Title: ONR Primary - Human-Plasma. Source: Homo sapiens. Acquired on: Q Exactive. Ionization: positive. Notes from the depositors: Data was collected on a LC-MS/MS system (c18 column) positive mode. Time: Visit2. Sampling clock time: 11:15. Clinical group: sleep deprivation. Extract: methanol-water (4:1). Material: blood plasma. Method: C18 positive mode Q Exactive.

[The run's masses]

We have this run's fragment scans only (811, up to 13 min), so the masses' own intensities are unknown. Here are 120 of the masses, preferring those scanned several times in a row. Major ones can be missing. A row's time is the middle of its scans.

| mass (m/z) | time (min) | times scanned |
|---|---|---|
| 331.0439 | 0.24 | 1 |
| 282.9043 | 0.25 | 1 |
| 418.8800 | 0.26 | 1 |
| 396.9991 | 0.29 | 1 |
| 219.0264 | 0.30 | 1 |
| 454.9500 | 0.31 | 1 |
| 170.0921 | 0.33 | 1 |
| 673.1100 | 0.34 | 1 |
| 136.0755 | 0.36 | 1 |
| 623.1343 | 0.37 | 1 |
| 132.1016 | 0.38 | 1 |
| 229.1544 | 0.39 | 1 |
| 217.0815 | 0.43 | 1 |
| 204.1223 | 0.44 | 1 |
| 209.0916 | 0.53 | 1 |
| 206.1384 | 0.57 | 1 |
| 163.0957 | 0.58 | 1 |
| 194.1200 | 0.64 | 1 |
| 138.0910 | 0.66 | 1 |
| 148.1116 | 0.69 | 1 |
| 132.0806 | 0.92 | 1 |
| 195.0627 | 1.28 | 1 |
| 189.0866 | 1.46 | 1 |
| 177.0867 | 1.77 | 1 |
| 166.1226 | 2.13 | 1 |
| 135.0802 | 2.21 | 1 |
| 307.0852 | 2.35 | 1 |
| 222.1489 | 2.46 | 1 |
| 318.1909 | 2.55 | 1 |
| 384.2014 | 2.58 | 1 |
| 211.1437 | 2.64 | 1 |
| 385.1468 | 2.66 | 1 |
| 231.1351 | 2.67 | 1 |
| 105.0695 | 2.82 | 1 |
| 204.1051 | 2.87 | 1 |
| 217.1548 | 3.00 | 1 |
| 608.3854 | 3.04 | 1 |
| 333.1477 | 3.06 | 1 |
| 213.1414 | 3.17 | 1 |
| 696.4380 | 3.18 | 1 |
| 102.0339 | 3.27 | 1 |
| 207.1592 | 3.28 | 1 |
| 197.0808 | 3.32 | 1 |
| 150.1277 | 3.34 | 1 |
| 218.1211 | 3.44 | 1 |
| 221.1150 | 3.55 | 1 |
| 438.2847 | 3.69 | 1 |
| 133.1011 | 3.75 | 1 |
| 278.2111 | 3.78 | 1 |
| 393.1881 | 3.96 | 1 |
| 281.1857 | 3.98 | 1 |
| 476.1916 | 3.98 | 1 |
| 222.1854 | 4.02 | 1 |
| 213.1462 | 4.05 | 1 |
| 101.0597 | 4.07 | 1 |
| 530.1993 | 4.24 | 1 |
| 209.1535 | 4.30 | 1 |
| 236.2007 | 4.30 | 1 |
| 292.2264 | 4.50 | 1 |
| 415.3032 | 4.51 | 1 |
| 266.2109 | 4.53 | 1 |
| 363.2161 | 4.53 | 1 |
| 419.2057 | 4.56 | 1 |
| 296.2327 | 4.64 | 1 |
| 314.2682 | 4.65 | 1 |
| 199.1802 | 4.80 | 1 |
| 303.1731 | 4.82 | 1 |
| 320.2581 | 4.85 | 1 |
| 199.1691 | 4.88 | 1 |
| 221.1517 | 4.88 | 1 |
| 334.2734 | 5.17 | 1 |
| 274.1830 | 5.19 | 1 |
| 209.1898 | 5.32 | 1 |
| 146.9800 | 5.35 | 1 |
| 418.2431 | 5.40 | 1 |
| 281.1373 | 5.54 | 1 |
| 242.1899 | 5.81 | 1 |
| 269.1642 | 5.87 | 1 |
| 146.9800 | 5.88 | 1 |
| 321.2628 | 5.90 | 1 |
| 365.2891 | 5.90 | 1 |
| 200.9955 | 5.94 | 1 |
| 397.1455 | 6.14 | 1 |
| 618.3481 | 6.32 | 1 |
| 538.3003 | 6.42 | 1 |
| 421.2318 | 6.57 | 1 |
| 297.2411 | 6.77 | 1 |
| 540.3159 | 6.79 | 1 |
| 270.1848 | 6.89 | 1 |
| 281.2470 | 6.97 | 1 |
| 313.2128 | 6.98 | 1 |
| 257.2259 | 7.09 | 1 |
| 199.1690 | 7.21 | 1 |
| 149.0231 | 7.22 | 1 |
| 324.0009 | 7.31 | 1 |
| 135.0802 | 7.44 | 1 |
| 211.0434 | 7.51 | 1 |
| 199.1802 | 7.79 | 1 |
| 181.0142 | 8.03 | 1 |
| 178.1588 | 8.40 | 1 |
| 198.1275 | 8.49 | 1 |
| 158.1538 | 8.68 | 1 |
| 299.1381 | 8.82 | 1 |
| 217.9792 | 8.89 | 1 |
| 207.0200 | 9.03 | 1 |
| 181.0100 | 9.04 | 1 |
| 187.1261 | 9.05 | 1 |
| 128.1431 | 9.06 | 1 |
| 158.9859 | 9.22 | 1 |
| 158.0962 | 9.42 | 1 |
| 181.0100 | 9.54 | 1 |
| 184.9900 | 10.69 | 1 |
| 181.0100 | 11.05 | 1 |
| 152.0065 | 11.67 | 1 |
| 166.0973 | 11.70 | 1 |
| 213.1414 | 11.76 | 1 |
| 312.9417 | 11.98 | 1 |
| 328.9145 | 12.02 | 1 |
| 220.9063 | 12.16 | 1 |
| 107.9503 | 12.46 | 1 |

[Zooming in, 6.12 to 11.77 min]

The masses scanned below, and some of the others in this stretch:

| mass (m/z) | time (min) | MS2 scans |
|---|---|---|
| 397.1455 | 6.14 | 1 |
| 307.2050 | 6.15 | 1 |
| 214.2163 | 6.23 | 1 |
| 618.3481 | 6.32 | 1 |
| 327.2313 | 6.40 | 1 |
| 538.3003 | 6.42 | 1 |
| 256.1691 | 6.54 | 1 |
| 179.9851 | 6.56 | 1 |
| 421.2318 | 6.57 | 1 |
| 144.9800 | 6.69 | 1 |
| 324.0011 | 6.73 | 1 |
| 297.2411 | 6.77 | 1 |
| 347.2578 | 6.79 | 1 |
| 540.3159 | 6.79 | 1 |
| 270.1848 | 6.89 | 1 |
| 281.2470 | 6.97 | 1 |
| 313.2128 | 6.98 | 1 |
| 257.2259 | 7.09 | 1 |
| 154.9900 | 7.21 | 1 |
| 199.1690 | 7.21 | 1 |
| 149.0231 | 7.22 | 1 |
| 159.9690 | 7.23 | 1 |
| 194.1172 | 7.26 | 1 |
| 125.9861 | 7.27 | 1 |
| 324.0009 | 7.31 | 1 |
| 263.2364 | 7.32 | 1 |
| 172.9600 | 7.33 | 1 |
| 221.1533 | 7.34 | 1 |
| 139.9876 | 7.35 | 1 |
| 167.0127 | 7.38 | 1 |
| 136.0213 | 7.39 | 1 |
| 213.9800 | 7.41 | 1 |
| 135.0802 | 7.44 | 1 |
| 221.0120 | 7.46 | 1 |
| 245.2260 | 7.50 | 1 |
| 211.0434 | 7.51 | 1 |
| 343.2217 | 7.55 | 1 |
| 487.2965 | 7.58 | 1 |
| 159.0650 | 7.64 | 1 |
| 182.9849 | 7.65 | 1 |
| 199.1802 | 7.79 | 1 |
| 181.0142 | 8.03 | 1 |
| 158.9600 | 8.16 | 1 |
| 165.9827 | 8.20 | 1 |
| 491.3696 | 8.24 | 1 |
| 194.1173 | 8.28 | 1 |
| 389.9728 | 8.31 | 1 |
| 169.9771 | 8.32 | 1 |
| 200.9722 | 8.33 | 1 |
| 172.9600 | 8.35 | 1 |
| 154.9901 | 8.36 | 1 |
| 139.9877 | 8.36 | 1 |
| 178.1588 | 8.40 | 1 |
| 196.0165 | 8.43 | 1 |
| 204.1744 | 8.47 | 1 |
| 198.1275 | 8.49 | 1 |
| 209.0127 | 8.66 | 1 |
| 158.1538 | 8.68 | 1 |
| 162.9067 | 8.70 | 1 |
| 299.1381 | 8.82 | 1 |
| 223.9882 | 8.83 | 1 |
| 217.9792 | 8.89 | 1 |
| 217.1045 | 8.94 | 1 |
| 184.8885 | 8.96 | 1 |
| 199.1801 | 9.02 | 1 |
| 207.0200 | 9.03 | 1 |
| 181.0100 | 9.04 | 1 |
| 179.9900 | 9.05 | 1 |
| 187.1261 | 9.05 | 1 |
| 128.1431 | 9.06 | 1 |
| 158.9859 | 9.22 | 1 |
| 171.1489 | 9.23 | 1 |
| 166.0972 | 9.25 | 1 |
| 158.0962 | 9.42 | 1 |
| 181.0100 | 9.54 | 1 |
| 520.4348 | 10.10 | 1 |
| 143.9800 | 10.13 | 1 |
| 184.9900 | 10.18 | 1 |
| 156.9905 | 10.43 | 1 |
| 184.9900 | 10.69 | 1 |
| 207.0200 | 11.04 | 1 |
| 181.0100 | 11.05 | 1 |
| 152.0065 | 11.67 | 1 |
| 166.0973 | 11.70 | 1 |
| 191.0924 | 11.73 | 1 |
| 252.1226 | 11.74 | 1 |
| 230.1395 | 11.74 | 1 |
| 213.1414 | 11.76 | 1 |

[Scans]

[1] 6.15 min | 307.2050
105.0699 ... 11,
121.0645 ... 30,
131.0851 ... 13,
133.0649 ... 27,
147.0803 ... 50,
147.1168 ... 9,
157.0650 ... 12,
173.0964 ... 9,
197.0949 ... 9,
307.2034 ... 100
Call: Tentative formulas, best first: C22H27O+ 0.74. Assuming C22H27O+: fragment formulas: 197.0949 C14H13O+, 173.0964 C12H13O+, 157.0650 C11H9O+, 147.1168 C11H15+, 147.0803 C10H11O+, 133.0649 C9H9O+, 131.0851 C10H11+, 121.0645 C8H9O+, 105.0699 C8H9+.

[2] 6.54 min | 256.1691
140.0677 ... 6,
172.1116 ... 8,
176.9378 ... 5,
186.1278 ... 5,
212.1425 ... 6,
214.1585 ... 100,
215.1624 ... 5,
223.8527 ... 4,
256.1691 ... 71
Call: The ion is C17H22NO+.
Peaks: 256.1691 = C17H22NO+ precursor | 214.1585 = C15H20N+ loss of C2H2O | 212.1425 = C15H18N+ loss of C2H4O | 186.1278 = C13H16N+ loss of C4H6O | 172.1116 = C12H14N+ loss of C5H8O

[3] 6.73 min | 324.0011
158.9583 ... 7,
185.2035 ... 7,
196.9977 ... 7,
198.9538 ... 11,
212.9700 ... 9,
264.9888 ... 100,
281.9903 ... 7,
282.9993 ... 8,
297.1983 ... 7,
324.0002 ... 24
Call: Tentative formulas, best first: C9H10NO10S+ 0.11.

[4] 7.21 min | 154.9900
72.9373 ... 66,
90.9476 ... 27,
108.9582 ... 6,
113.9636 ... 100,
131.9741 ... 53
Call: Likely inorganic or metal-containing ion.

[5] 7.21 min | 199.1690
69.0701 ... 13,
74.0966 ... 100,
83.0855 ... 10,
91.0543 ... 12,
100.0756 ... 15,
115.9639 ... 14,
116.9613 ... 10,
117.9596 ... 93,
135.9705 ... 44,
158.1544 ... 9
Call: C12H23O2+; most likely C12H22O2 as [M+H]+. No structure assigned. Some main peaks are unassigned, so the spectrum may be mixed.

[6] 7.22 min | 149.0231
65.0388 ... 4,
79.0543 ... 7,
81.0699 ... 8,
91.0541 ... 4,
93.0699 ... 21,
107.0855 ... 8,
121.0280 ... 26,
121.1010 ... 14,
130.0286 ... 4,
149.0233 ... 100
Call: The ion is C8H5O3+.

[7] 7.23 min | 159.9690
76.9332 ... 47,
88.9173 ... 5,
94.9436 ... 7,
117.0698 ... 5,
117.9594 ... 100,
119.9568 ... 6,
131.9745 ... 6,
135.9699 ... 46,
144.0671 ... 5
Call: Likely inorganic or metal-containing ion.

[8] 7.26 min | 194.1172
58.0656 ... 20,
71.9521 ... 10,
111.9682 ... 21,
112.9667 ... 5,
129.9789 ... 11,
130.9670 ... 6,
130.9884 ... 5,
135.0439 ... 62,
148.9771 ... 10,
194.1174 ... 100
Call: Tentatively (4-carboxyphenyl)methyl-trimethylazanium, C[N+](C)(C)Cc1ccc(C(=O)O)cc1 (C11H16NO2, [M]+).
Peaks: 194.1174 = C11H16NO2+ precursor | 135.0439 = C8H7O2+ loss of C3H9N | 58.0656 = C3H8N+
Chance of each structure for C11H16NO2 [M]+: (4-carboxyphenyl)methyl-trimethylazanium, C[N+](C)(C)Cc1ccc(C(=O)O)cc1, p=53% | other, p=47%

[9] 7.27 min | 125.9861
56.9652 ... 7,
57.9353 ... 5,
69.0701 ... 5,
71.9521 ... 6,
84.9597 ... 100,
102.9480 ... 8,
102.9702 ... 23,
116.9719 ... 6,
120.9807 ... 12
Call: Likely inorganic or metal-containing ion.

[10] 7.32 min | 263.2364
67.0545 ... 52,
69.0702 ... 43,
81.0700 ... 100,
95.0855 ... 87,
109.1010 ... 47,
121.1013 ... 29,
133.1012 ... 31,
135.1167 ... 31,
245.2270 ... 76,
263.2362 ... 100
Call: The ion is C18H31O+. Likely class: Fatty Acyls.
Peaks: 263.2362 = C18H31O+ precursor | 245.2270 = C18H29+ loss of H2O | 135.1167 = C10H15+ | 133.1012 = C10H13+ | 121.1013 = C9H13+ | 109.1010 = C8H13+ | 95.0855 = C7H11+ | 81.0700 = C6H9+ | 69.0702 = C5H9+ | 67.0545 = C5H7+

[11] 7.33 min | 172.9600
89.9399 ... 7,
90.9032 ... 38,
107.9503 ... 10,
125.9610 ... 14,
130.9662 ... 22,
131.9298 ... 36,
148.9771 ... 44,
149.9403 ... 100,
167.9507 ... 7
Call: Likely inorganic or metal-containing ion.

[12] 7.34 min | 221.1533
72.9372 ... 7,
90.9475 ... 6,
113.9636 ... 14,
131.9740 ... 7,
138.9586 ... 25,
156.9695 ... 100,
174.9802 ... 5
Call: The ion is C14H21O2+. A better scan would help confirm this. Some main peaks are unassigned, so the spectrum may be mixed.

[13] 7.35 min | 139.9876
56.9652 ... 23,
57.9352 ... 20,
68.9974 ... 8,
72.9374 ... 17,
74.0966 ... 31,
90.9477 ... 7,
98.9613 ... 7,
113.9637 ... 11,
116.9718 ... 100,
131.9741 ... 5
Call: Likely inorganic or metal-containing ion.

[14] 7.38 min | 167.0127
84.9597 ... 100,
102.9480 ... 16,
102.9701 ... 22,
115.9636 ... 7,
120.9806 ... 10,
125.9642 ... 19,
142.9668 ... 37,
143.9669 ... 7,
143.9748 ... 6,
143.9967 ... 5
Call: Likely inorganic or metal-containing ion.

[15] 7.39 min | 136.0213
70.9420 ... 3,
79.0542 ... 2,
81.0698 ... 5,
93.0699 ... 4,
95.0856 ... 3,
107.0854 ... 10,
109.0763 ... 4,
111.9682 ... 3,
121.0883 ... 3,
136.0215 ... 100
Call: Likely inorganic or metal-containing ion. A better scan would help confirm this.

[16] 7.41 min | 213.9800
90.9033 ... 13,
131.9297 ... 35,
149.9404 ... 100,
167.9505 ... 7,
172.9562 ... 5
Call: Likely inorganic or metal-containing ion.

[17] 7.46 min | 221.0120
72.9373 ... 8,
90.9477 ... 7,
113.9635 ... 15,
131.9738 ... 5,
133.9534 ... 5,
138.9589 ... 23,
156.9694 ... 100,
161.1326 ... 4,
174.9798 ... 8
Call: Likely inorganic or metal-containing ion.

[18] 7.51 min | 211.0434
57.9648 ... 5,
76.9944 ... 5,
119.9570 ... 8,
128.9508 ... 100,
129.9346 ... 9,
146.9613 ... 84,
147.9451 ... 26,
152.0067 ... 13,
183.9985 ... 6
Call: Likely inorganic or metal-containing ion.

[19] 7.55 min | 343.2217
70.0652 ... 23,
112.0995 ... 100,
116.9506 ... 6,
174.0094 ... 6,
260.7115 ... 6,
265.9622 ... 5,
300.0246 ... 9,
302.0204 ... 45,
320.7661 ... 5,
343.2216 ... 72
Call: Best ion formula, uncertain: C17H31N2O5+. A better scan would help confirm this.
Peaks: 343.2216 = C17H31N2O5+ precursor | 70.0652 = C4H8N+

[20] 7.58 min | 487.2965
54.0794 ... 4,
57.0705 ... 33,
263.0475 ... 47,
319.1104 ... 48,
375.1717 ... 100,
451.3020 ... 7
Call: Tentatively CC(C)(C)c1cc2c(c(C(C)(C)C)c1)OP(=O)(O)Oc1c(cc(C(C)(C)C)cc1C(C)(C)C)C2 (C29H43O4P, [M+H]+).
Peaks: 375.1717 = C21H28O4P+ | 263.0475 = C13H12O4P+ | 57.0705 = C4H9+
Chance of each structure for C29H43O4P [M+H]+: CC(C)(C)c1cc2c(c(C(C)(C)C)c1)OP(=O)(O)Oc1c(cc(C(C)(C)C)cc1C(C)(C)C)C2, p=52% | CC(C)(C)c1ccc2c(C(C)(C)C)c1Cc1c(C(C)(C)C)ccc(c1C(C)(C)C)OP(=O)(O)O2, p=4% | COP1(=O)Oc2c(cc(C(C)(C)C)cc2C(C)(C)C)-c2cc(C(C)(C)C)cc(C(C)(C)C)c2O1, p=4% | CC(C)(C)c1cc2c(c(C(C)(C)C)c1)Cc1c(cc(C(C)(C)C)cc1C(C)(C)C)OP(=O)(O)O2, p=4% | other, p=36%

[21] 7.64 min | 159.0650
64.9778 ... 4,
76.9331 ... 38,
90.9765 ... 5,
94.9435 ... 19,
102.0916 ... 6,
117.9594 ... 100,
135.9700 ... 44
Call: Likely inorganic or metal-containing ion.

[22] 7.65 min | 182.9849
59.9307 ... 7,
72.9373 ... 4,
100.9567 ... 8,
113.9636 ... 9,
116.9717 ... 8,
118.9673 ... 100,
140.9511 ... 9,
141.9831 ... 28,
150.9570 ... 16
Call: Likely inorganic or metal-containing ion.

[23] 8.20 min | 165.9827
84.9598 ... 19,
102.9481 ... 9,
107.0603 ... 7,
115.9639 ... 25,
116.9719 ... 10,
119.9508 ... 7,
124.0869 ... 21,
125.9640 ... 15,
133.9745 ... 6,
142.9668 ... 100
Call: Likely inorganic or metal-containing ion.

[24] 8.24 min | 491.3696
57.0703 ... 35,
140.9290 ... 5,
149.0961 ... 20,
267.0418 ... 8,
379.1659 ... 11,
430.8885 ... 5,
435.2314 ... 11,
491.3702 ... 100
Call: Fragments with one fitting formula: 149.0961 C10H13O+, 57.0703 C4H9+.

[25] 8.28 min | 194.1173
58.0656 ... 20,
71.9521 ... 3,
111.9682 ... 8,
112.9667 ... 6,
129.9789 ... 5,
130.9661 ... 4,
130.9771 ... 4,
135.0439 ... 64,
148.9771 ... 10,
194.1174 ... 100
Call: Tentatively (4-carboxyphenyl)methyl-trimethylazanium, C[N+](C)(C)Cc1ccc(C(=O)O)cc1 (C11H16NO2, [M]+).
Peaks: 194.1174 = C11H16NO2+ precursor | 135.0439 = C8H7O2+ loss of C3H9N | 58.0656 = C3H8N+
Chance of each structure for C11H16NO2 [M]+: (4-carboxyphenyl)methyl-trimethylazanium, C[N+](C)(C)Cc1ccc(C(=O)O)cc1, p=53% | other, p=47%

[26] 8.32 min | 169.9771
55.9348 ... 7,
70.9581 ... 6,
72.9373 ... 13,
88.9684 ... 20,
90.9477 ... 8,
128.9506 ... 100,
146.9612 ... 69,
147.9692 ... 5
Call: Likely inorganic or metal-containing ion.

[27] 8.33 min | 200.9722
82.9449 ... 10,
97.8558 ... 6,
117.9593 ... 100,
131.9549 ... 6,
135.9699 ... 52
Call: Likely inorganic or metal-containing ion. A better scan would help confirm this.

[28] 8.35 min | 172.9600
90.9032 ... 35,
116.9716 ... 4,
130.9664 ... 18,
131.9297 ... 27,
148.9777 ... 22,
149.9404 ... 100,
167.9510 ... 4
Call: Likely inorganic or metal-containing ion.

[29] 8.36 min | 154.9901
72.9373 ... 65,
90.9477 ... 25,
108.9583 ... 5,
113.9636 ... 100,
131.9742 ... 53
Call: Likely inorganic or metal-containing ion.

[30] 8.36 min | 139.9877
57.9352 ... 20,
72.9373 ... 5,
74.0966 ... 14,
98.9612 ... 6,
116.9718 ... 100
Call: Likely inorganic or metal-containing ion. A better scan would help confirm this.

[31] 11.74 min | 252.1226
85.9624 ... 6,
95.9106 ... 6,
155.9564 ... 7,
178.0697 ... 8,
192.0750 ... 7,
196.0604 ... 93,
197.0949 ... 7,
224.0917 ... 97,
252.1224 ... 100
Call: C13H18NO4+; most likely C13H17NO4 as [M+H]+. No structure assigned.
Peaks: 252.1224 = C13H18NO4+ precursor | 224.0917 = C11H14NO4+ loss of C2H4 | 196.0604 = C9H10NO4+ loss of C4H8
Chance of each structure for C13H17NO4 [M+H]+: CCOC(=O)c1cc(C(=O)OCC)c(C)nc1C, p=39% | other, p=61%

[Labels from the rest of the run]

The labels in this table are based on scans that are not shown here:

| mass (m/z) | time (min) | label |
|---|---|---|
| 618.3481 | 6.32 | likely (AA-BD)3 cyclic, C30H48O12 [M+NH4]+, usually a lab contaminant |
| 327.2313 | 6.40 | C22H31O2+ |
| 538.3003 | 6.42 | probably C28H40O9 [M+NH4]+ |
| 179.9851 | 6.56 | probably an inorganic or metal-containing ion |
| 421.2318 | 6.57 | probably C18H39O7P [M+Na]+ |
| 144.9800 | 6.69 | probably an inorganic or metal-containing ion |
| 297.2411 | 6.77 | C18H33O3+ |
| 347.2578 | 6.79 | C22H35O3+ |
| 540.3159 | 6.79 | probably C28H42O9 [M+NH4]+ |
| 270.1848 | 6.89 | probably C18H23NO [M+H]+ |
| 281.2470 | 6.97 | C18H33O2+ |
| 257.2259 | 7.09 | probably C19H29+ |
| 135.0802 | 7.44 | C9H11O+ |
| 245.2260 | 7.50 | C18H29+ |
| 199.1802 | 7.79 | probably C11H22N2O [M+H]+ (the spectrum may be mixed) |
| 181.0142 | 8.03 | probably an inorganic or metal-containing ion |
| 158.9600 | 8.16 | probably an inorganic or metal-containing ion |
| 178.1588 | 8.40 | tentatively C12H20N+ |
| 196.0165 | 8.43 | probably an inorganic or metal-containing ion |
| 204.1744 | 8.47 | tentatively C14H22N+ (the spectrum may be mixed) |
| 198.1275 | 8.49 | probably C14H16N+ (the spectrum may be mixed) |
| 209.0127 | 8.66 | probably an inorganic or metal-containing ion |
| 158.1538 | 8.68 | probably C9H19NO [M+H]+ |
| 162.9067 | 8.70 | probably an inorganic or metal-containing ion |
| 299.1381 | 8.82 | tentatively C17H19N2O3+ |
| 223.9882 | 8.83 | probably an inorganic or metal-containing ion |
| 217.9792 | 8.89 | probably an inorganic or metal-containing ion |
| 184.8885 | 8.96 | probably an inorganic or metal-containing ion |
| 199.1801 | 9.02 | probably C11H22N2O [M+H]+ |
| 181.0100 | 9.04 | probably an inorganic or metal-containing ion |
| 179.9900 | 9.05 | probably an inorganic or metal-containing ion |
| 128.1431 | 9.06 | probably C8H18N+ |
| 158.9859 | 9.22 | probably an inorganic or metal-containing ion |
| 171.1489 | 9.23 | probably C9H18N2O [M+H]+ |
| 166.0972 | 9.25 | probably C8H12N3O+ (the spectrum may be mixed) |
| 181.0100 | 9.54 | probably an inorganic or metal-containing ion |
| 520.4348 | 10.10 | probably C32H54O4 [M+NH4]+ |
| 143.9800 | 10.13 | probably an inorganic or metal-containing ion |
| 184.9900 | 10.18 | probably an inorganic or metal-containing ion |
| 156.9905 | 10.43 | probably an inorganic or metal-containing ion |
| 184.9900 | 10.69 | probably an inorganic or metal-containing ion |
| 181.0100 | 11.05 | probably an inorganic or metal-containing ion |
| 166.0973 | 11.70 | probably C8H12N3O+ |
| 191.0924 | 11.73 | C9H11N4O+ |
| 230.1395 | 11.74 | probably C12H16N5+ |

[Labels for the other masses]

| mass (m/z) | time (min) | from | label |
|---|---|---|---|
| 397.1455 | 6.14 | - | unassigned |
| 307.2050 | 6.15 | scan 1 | unassigned |
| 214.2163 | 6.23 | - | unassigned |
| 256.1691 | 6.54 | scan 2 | C17H22NO+ |
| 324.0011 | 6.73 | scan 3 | unassigned |
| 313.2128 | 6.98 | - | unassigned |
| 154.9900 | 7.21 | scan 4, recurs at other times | probably an inorganic or metal-containing ion (perhaps background, or a peak's tail) |
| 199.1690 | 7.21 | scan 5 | probably C12H22O2 [M+H]+ (the spectrum may be mixed) |
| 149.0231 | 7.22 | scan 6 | probably C8H5O3+ |
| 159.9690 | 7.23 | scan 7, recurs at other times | probably an inorganic or metal-containing ion (perhaps background, or a peak's tail) |
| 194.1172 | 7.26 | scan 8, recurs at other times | tentatively (4-carboxyphenyl)methyl-trimethylazanium, C11H16NO2 [M]+, usually a lab contaminant (perhaps background, or a peak's tail) |
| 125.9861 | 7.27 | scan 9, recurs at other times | probably an inorganic or metal-containing ion (perhaps background, or a peak's tail) |
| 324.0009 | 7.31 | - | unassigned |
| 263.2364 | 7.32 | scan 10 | C18H31O+ |
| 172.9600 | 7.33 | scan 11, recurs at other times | probably an inorganic or metal-containing ion (perhaps background, or a peak's tail) |
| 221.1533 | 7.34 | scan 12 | probably C14H21O2+ (the spectrum may be mixed) |
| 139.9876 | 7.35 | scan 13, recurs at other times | probably an inorganic or metal-containing ion (perhaps background, or a peak's tail) |
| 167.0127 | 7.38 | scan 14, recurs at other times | probably an inorganic or metal-containing ion (perhaps background, or a peak's tail) |
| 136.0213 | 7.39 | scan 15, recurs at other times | probably an inorganic or metal-containing ion (perhaps background, or a peak's tail) |
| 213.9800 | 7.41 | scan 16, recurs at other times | probably an inorganic or metal-containing ion (perhaps background, or a peak's tail) |
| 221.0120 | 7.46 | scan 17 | probably an inorganic or metal-containing ion |
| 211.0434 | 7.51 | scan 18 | probably an inorganic or metal-containing ion |
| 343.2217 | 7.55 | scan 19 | tentatively C17H31N2O5+ |
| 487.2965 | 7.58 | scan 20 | tentatively CC(C)(C)c1cc2c(c(C(C)(C)C)c1)OP(=O)(O)Oc1c(cc(C(C)(C)C)cc1C(C)(C)C)C2, C29H43O4P [M+H]+, usually a lab contaminant |
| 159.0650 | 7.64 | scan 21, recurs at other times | probably an inorganic or metal-containing ion (perhaps background, or a peak's tail) |
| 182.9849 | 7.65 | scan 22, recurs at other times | probably an inorganic or metal-containing ion (perhaps background, or a peak's tail) |
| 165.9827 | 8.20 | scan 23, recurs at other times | probably an inorganic or metal-containing ion (perhaps background, or a peak's tail) |
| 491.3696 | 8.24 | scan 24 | unassigned |
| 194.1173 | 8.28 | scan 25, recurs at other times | tentatively (4-carboxyphenyl)methyl-trimethylazanium, C11H16NO2 [M]+, usually a lab contaminant (perhaps background, or a peak's tail) |
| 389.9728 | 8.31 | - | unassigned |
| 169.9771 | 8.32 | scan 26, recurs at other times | probably an inorganic or metal-containing ion (perhaps background, or a peak's tail) |
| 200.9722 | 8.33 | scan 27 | probably an inorganic or metal-containing ion |
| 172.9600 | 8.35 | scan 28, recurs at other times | probably an inorganic or metal-containing ion (perhaps background, or a peak's tail) |
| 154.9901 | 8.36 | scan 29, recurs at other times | probably an inorganic or metal-containing ion (perhaps background, or a peak's tail) |
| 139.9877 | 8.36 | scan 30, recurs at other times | probably an inorganic or metal-containing ion (perhaps background, or a peak's tail) |
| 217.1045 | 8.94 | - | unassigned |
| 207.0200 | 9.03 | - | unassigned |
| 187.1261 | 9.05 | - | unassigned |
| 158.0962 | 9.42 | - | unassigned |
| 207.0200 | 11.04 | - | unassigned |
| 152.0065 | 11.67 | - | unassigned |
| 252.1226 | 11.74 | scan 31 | probably C13H17NO4 [M+H]+ |
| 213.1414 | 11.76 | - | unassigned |